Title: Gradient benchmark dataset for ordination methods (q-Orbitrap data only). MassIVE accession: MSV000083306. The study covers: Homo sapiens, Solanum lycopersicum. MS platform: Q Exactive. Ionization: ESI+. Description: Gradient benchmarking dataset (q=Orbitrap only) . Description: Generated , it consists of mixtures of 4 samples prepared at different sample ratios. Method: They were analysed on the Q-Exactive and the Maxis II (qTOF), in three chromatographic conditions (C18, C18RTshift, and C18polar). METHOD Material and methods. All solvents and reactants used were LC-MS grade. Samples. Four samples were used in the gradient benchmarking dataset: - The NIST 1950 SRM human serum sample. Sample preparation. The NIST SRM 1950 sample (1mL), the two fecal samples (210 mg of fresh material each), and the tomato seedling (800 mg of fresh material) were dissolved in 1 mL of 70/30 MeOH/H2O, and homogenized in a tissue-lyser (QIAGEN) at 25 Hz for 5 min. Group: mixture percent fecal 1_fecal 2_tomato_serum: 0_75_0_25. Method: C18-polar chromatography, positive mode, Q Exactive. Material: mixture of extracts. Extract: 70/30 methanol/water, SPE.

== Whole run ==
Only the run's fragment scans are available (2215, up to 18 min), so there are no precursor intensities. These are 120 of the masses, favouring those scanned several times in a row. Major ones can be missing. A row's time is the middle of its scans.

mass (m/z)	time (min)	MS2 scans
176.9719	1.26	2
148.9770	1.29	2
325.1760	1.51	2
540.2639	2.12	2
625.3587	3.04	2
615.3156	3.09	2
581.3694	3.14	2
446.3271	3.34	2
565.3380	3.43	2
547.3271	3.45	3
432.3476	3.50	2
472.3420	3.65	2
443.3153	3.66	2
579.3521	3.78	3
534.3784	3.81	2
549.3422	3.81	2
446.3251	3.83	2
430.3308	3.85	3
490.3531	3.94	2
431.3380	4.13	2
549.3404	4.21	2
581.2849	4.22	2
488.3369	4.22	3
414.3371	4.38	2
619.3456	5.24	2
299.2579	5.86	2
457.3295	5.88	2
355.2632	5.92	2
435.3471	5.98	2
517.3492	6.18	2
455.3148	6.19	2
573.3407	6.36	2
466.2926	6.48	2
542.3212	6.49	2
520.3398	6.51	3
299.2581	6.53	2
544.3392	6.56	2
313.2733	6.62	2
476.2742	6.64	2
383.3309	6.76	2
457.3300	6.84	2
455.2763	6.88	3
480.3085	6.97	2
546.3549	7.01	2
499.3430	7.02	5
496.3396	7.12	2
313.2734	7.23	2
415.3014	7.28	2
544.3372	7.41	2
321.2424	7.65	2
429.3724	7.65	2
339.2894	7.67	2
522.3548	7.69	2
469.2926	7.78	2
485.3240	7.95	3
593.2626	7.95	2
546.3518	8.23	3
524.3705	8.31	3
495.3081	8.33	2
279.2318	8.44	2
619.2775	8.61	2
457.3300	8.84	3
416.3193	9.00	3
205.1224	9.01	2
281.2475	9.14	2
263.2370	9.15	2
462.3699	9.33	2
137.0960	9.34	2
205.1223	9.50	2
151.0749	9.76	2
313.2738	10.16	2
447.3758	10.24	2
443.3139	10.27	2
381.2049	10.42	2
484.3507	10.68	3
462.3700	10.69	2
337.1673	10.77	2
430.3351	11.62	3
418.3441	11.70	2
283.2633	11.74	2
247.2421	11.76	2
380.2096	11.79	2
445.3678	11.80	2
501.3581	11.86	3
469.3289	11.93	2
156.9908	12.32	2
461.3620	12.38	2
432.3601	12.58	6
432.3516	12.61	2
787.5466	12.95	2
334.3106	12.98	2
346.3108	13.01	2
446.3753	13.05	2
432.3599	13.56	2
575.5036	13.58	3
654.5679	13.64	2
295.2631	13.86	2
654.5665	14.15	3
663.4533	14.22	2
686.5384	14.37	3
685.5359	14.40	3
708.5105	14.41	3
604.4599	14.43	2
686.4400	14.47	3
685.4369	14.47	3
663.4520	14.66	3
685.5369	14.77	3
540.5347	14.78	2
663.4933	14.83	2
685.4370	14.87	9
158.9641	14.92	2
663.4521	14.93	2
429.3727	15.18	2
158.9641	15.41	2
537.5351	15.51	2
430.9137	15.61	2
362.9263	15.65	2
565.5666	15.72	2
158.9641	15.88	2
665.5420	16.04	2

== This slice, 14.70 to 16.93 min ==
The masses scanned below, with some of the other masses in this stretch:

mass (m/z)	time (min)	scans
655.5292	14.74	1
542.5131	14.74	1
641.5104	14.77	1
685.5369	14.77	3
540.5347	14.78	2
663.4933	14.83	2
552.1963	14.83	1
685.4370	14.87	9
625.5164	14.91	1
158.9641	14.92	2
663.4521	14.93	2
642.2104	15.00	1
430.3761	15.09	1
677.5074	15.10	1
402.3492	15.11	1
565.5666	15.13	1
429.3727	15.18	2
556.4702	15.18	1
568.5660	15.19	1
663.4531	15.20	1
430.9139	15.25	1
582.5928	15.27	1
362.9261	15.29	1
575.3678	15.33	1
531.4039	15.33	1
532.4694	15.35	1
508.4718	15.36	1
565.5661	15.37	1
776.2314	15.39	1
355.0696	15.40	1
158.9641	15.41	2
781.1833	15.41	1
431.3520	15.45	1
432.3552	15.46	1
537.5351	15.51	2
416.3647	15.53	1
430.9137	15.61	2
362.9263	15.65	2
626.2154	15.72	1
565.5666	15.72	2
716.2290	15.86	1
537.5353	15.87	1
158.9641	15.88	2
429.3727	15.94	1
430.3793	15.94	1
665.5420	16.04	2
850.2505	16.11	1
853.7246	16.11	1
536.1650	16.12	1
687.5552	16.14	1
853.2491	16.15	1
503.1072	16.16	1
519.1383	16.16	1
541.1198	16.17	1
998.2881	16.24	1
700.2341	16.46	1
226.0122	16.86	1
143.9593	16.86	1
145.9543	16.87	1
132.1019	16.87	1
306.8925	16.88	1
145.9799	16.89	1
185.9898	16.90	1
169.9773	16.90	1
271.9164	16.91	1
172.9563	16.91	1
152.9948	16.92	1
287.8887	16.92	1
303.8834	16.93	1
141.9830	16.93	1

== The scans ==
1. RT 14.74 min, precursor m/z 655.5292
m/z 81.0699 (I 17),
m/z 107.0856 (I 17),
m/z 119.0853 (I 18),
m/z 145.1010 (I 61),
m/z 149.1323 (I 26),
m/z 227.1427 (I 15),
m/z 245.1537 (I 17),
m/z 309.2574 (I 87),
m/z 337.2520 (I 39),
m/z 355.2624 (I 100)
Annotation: Peaks explained: 355.2624 C24H35O2+, 337.2520 C24H33O+, 309.2574 C23H33+, 149.1323 C11H17+, 145.1010 C11H13+, 119.0853 C9H11+. C42H71O5+; most likely C42H70O5 as [M+H]+. No structure assigned. Confidence 0.86. Likely class: Steroids and steroid derivatives.
Possible structures for C42H70O5 [M+H]+ (probability): 12-keto lithocholic acid-oleic acid, CCCCCCCCC=CCCCCCCCC(=O)OC1CCC2(C)C(CCC3C2CC(=O)C2(C)C(C(C)CCC(=O)O)CCC32)C1 (in silico), p=15% | other, p=85%

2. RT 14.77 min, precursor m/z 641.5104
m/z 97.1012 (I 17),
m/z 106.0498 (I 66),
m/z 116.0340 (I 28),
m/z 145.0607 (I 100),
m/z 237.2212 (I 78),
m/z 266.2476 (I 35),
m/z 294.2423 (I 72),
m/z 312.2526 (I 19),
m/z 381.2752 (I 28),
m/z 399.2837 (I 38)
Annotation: C36H69N2O7+; most likely C36H68N2O7 as [M+H]+. No structure assigned. Confidence 0.98.
Possible structures for C36H68N2O7 [M+H]+ (probability): CC(C)CCCCCCCCCCCC(=O)OC(CCCCCCCCCCC(C)C)CC(=O)NCC(=O)NC(CO)C(=O)O, p=10% | Topostin D (D640), CCCCCCCCCCCCCC(CC(=O)NCC(=O)NC(CO)C(=O)O)OC(=O)CCCCCCCCCCCC(C)C, p=8% | other, p=82%

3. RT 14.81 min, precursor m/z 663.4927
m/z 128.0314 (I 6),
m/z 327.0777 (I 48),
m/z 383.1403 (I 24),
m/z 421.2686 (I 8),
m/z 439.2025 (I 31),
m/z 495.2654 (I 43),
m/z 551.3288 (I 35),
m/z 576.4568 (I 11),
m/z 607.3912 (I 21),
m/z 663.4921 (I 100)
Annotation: Comes out with scan 2, and together they fit one molecule, C36H68N2O7, as [M+H]+ there and [M+Na]+ here. So this ion is probably C36H68N2NaO7+.

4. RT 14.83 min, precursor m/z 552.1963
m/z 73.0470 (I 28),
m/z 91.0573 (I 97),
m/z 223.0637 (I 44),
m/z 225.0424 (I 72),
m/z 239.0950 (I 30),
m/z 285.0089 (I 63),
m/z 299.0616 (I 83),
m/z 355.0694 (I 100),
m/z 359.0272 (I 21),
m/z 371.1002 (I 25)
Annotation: Likely siloxane background ion. Confidence 0.95.

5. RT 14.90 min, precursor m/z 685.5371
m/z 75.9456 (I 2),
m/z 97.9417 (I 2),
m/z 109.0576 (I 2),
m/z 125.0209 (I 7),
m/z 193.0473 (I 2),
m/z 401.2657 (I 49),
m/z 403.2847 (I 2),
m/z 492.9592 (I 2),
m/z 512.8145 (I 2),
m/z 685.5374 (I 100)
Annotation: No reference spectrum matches. Candidate ion formulas, none certain: C41H74NaO6+, score 0.17.

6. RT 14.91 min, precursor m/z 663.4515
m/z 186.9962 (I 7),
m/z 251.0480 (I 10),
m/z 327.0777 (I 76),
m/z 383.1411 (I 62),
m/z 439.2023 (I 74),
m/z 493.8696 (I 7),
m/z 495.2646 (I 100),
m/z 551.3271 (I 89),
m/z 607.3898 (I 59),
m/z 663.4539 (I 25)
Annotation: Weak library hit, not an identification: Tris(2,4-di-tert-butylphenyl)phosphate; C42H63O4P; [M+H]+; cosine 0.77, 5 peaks. Formula: undetermined. Precursor loses C4H8 to 607.3898.

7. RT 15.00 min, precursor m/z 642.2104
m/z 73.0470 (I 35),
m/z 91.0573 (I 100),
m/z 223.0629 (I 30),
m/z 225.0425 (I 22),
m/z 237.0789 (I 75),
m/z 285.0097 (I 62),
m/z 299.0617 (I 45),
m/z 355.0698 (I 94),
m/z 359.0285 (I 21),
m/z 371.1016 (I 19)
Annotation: Likely siloxane background ion. Confidence 0.95.

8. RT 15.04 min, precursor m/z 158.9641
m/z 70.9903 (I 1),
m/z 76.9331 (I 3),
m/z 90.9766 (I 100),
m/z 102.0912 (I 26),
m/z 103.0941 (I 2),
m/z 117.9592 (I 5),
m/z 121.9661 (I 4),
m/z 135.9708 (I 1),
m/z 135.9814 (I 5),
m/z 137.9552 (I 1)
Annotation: Likely salt cluster ion. Confidence 0.80.

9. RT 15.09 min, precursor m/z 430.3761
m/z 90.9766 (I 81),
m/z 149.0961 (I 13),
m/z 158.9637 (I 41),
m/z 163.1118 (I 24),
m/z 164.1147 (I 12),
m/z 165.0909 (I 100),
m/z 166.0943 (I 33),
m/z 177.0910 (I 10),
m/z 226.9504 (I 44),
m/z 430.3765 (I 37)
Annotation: The ion is C29H49O2+. What was isolated is the M+1 isotope of that ion.

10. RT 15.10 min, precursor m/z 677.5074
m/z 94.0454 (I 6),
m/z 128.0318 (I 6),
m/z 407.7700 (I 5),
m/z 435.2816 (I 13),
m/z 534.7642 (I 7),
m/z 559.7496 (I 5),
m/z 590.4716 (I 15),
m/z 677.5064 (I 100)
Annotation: Assigned product ions: 435.2816 C22H40N2NaO5+, 128.0318 C3H7NNaO3+. Best ion formula, uncertain: C37H70N2NaO7+.

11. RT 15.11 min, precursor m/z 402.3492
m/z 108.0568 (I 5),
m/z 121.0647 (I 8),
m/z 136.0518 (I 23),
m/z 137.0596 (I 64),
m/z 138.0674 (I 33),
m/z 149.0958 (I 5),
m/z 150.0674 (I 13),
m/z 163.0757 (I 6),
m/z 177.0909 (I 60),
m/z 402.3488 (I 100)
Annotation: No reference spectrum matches. Formula: undetermined. Low-mass fragments fit 149.0958 C10H13O+, 121.0647 C8H9O+.

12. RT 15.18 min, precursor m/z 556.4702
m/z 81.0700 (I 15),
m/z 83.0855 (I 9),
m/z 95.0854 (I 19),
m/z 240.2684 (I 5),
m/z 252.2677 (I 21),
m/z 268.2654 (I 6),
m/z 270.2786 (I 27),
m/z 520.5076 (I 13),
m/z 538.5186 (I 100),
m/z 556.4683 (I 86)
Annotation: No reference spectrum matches. Formula: undetermined. Low-mass fragments fit 95.0854 C7H11+, 83.0855 C6H11+, 81.0700 C6H9+.

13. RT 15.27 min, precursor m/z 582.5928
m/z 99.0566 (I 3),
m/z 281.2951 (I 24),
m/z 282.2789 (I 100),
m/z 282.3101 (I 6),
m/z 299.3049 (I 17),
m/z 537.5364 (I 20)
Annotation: Fragments: 537.5364 C34H69N2O2+, 299.3049 C18H39N2O+, 282.2789 C18H36NO+, 281.2951 C18H37N2+. [M+NH4]+ of C36H72N2O2; a weak lead is N-[2-(hexadecanoylamino)ethyl]octadecanamide, CCCCCCCCCCCCCCCCCC(=O)NCCNC(=O)CCCCCCCCCCCCCCC or something close to it. Confidence 0.50.
Possible structures for C36H72N2O2 [M+NH4]+ (probability): N-[2-(hexadecanoylamino)ethyl]octadecanamide, CCCCCCCCCCCCCCCCCC(=O)NCCNC(=O)CCCCCCCCCCCCCCC, p=46% | other, p=54%

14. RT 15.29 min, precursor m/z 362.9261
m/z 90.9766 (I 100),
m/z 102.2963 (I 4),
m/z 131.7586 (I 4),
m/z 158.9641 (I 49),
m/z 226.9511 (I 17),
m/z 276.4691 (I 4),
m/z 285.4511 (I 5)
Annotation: Likely salt cluster ion. Confidence 0.80.

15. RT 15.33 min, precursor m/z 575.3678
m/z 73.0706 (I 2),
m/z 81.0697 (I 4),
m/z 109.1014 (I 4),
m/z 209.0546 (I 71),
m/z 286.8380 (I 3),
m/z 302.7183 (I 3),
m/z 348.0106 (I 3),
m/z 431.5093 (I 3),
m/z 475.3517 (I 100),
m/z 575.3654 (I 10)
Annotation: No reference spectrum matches. Candidate ion formulas, none certain: C28H57NaO8P+, score 0.56. The first would be C28H57O8P as [M+Na]+. If C28H57NaO8P+: fragments: 475.3517 C24H53NaO5P+, 209.0546 C5H15NaO5P+.

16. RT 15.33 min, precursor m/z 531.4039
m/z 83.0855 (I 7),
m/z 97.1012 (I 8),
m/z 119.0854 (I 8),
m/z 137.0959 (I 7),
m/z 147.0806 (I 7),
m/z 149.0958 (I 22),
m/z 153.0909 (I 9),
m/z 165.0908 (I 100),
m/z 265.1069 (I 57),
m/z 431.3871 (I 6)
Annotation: Fragments: 265.1069 C14H17O5+, 165.0908 C10H13O2+, 149.0958 C10H13O+. [M+H]+ of C33H54O5; a weak lead is Cc1c(C)c(OC(=O)CCC(=O)O)c(C)c2c1CCC(C)(CCCC(C)CCCC(C)CCCC(C)C)O2 or something close to it. Confidence 0.53. Likely class: Prenol lipids.

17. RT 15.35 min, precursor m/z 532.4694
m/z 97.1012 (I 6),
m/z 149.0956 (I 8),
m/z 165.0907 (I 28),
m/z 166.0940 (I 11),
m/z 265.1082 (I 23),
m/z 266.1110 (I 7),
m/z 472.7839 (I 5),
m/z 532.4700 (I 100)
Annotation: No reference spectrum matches. Formula: undetermined. Low-mass fragments fit 149.0956 C10H13O+, 97.1012 C7H13+.

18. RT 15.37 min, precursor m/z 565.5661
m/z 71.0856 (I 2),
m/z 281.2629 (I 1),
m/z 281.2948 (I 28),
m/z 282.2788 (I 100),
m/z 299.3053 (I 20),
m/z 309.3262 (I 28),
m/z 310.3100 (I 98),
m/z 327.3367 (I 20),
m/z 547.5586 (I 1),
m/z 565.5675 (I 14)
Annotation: Fragments: 327.3367 C20H43N2O+, 310.3100 C20H40NO+, 309.3262 C20H41N2+, 299.3053 C18H39N2O+, 282.2788 C18H36NO+, 281.2948 C18H37N2+. [M+H]+ of C36H72N2O2; probably N-[2-(hexadecanoylamino)ethyl]octadecanamide, CCCCCCCCCCCCCCCCCC(=O)NCCNC(=O)CCCCCCCCCCCCCCC or a near isomer. Confidence 0.73.

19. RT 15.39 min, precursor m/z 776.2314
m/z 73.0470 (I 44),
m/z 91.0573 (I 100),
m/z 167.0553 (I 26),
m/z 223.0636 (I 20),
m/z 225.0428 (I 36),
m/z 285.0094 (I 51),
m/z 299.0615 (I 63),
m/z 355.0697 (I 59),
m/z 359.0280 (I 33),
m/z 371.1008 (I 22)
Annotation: Likely siloxane background ion. Confidence 0.95.

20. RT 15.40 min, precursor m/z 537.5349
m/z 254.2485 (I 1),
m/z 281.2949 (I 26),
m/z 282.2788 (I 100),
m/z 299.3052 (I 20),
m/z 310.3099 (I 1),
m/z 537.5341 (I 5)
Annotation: [M+H]+ of C34H68N2O2; probably N-[2-(hexadecanoylamino)ethyl]hexadecanamide, CCCCCCCCCCCCCCCC(=O)NCCNC(=O)CCCCCCCCCCCCCCC or a near isomer. Confidence 0.73.

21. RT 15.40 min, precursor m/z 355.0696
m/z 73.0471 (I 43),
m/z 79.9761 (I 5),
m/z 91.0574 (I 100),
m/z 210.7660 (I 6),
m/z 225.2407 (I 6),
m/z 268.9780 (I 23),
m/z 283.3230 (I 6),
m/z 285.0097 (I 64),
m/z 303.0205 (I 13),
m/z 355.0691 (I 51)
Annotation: Likely siloxane background ion. Confidence 0.95.

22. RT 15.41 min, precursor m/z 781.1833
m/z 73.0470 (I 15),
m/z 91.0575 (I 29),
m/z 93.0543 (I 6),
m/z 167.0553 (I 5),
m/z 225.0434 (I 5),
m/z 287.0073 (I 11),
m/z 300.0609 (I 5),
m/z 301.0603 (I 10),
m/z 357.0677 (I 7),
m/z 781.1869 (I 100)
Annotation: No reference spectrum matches. Formula: undetermined. Low-mass fragments fit 93.0543 C3H9O3+.

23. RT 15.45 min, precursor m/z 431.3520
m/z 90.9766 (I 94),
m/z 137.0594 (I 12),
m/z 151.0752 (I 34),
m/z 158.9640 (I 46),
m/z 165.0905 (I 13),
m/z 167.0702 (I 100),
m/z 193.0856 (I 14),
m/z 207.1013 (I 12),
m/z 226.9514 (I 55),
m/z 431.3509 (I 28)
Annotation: Best ion formula, uncertain: C28H47O3+. Confidence 0.68.
Possible structures for C28H46O3 [M+H]+ (probability): CC(=CCC1=C(O)C(C)=C(C)C(=O)C1=O)CCCC(C)CCCC(C)CCCC(C)C, p=28% | CC1=C(C)C2=C(CCC(C)(CCCC(C)CCCC(C)CCCC(C)C)O2)C(=O)C1=O, p=16% | COC1=C(CC=C(C)CCCC(C)CCCC(C)CCCC(C)C)C(=O)C(C)=CC1=O, p=4% | other, p=52%

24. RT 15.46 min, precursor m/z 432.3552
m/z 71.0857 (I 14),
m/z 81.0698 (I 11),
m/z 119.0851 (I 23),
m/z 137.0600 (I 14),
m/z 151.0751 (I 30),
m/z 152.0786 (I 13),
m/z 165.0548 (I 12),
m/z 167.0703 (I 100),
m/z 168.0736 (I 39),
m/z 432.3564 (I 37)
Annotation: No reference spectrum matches. Formula: undetermined. Low-mass fragments fit 137.0600 C8H9O2+, 119.0851 C9H11+, 81.0698 C6H9+, 71.0857 C5H11+.

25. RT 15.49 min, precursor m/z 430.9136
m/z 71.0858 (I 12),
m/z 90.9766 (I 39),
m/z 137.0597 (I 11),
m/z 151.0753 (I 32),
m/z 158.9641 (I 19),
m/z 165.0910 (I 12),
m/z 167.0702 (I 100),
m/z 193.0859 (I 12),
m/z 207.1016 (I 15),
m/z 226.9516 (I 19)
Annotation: Likely salt cluster ion. A better scan would help confirm this. Confidence 0.83.

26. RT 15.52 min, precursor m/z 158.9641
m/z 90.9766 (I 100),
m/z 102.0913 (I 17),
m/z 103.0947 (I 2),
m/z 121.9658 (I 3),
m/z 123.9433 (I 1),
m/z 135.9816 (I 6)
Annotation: Likely salt cluster ion. Confidence 0.80.

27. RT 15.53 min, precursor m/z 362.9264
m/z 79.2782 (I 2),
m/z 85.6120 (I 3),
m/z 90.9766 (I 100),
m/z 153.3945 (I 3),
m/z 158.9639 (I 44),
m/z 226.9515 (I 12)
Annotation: Likely salt cluster ion. Confidence 0.94.

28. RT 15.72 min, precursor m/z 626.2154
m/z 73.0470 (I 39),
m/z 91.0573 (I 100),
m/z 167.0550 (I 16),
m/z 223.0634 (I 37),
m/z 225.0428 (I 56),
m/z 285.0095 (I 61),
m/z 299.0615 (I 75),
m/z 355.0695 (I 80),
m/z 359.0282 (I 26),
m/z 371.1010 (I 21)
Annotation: Likely siloxane background ion. Confidence 0.95.

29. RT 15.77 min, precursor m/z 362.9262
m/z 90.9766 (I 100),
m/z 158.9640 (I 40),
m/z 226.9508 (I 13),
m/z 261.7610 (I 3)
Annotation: Likely salt cluster ion. Confidence 0.94.

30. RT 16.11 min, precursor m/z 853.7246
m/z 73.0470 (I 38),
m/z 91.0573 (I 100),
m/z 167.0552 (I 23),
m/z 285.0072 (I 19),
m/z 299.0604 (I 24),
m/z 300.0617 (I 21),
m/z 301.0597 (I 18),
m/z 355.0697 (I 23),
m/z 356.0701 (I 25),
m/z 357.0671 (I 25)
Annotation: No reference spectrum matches. Formula: undetermined.

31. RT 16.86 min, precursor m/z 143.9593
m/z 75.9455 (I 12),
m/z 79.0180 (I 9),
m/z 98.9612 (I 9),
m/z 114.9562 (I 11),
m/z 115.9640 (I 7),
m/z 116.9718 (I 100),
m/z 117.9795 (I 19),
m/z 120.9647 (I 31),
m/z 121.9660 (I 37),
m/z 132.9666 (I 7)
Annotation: Likely inorganic or metal-containing ion. Confidence 0.80.

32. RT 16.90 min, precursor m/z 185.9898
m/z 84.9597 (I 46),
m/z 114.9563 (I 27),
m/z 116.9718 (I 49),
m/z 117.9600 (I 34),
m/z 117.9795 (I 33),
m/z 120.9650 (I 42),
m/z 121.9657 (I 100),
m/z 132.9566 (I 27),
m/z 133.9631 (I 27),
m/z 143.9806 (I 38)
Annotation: Likely inorganic or metal-containing ion. Confidence 0.80.

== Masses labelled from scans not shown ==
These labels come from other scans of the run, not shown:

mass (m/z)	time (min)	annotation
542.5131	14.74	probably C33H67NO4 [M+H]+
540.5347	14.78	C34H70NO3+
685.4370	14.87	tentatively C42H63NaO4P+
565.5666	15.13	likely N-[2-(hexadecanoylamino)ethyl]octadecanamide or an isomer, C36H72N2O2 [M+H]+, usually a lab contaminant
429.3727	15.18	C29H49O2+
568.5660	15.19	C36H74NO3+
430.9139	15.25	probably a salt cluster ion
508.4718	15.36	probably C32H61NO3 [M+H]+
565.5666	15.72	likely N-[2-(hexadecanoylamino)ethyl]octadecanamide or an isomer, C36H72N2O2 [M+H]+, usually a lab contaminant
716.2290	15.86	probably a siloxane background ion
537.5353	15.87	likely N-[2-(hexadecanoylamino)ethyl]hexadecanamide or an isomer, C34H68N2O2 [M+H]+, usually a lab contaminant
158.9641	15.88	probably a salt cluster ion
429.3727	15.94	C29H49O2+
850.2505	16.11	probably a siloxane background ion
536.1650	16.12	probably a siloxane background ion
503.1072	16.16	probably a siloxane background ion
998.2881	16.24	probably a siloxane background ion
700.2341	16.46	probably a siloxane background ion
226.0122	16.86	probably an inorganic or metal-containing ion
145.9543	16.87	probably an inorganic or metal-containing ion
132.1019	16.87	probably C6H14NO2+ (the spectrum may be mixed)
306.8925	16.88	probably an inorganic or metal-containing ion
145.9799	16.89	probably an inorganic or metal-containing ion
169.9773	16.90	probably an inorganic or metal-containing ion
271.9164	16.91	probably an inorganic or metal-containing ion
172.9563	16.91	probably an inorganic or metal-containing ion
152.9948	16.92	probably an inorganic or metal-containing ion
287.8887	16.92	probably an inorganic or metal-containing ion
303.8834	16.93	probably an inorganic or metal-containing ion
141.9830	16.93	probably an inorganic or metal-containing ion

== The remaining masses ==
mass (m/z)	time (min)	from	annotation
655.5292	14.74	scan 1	probably C42H70O5 [M+H]+
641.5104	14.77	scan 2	probably C36H68N2O7 [M+H]+
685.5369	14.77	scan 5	unknown
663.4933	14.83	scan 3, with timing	probably [M+Na]+ of the molecule that gives 641.5104 (C36H68N2O7)
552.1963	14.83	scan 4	probably a siloxane background ion
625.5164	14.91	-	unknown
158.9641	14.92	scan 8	probably a salt cluster ion
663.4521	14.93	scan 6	unknown
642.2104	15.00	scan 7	probably a siloxane background ion
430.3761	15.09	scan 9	perhaps an isotope peak of C29H49O2+
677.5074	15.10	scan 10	tentatively C37H70N2NaO7+
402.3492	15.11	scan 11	unknown
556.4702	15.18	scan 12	unknown
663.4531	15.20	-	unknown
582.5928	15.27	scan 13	tentatively N-[2-(hexadecanoylamino)ethyl]octadecanamide or an isomer, C36H72N2O2 [M+NH4]+, usually a lab contaminant
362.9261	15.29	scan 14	probably a salt cluster ion
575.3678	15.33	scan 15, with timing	probably [M+2Na-H]+ of the molecule that gives 531.4039 (C33H54O5)
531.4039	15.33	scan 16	tentatively Cc1c(C)c(OC(=O)CCC(=O)O)c(C)c2c1CCC(C)(CCCC(C)CCCC(C)CCCC(C)C)O2 or an isomer, C33H54O5 [M+H]+
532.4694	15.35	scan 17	unknown
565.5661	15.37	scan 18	likely N-[2-(hexadecanoylamino)ethyl]octadecanamide or an isomer, C36H72N2O2 [M+H]+, usually a lab contaminant
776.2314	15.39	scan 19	probably a siloxane background ion
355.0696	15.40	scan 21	probably a siloxane background ion
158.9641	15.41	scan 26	probably a salt cluster ion
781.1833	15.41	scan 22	unknown
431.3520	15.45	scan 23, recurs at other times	tentatively C28H47O3+ (perhaps background, or a peak's tail)
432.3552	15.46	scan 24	unknown
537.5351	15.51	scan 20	likely N-[2-(hexadecanoylamino)ethyl]hexadecanamide or an isomer, C34H68N2O2 [M+H]+, usually a lab contaminant
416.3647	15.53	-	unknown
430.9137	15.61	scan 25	probably a salt cluster ion
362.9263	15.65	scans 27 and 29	probably a salt cluster ion
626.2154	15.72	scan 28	probably a siloxane background ion
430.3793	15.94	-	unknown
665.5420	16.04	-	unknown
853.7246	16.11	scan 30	unknown
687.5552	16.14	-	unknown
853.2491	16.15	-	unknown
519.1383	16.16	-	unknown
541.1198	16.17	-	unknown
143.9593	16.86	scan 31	probably an inorganic or metal-containing ion
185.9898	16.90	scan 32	probably an inorganic or metal-containing ion

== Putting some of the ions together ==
- At 14.77 min, 2 masses probably come from one molecule, C36H68N2O7: 641.5104 [M+H]+ and 663.4933 [M+Na]+.
- At 15.33 min, 2 masses probably come from one molecule, tentatively Cc1c(C)c(OC(=O)CCC(=O)O)c(C)c2c1CCC(C)(CCCC(C)CCCC(C)CCCC(C)C)O2 or an isomer (C33H54O5): 531.4039 [M+H]+ and 575.3678 [M+2Na-H]+.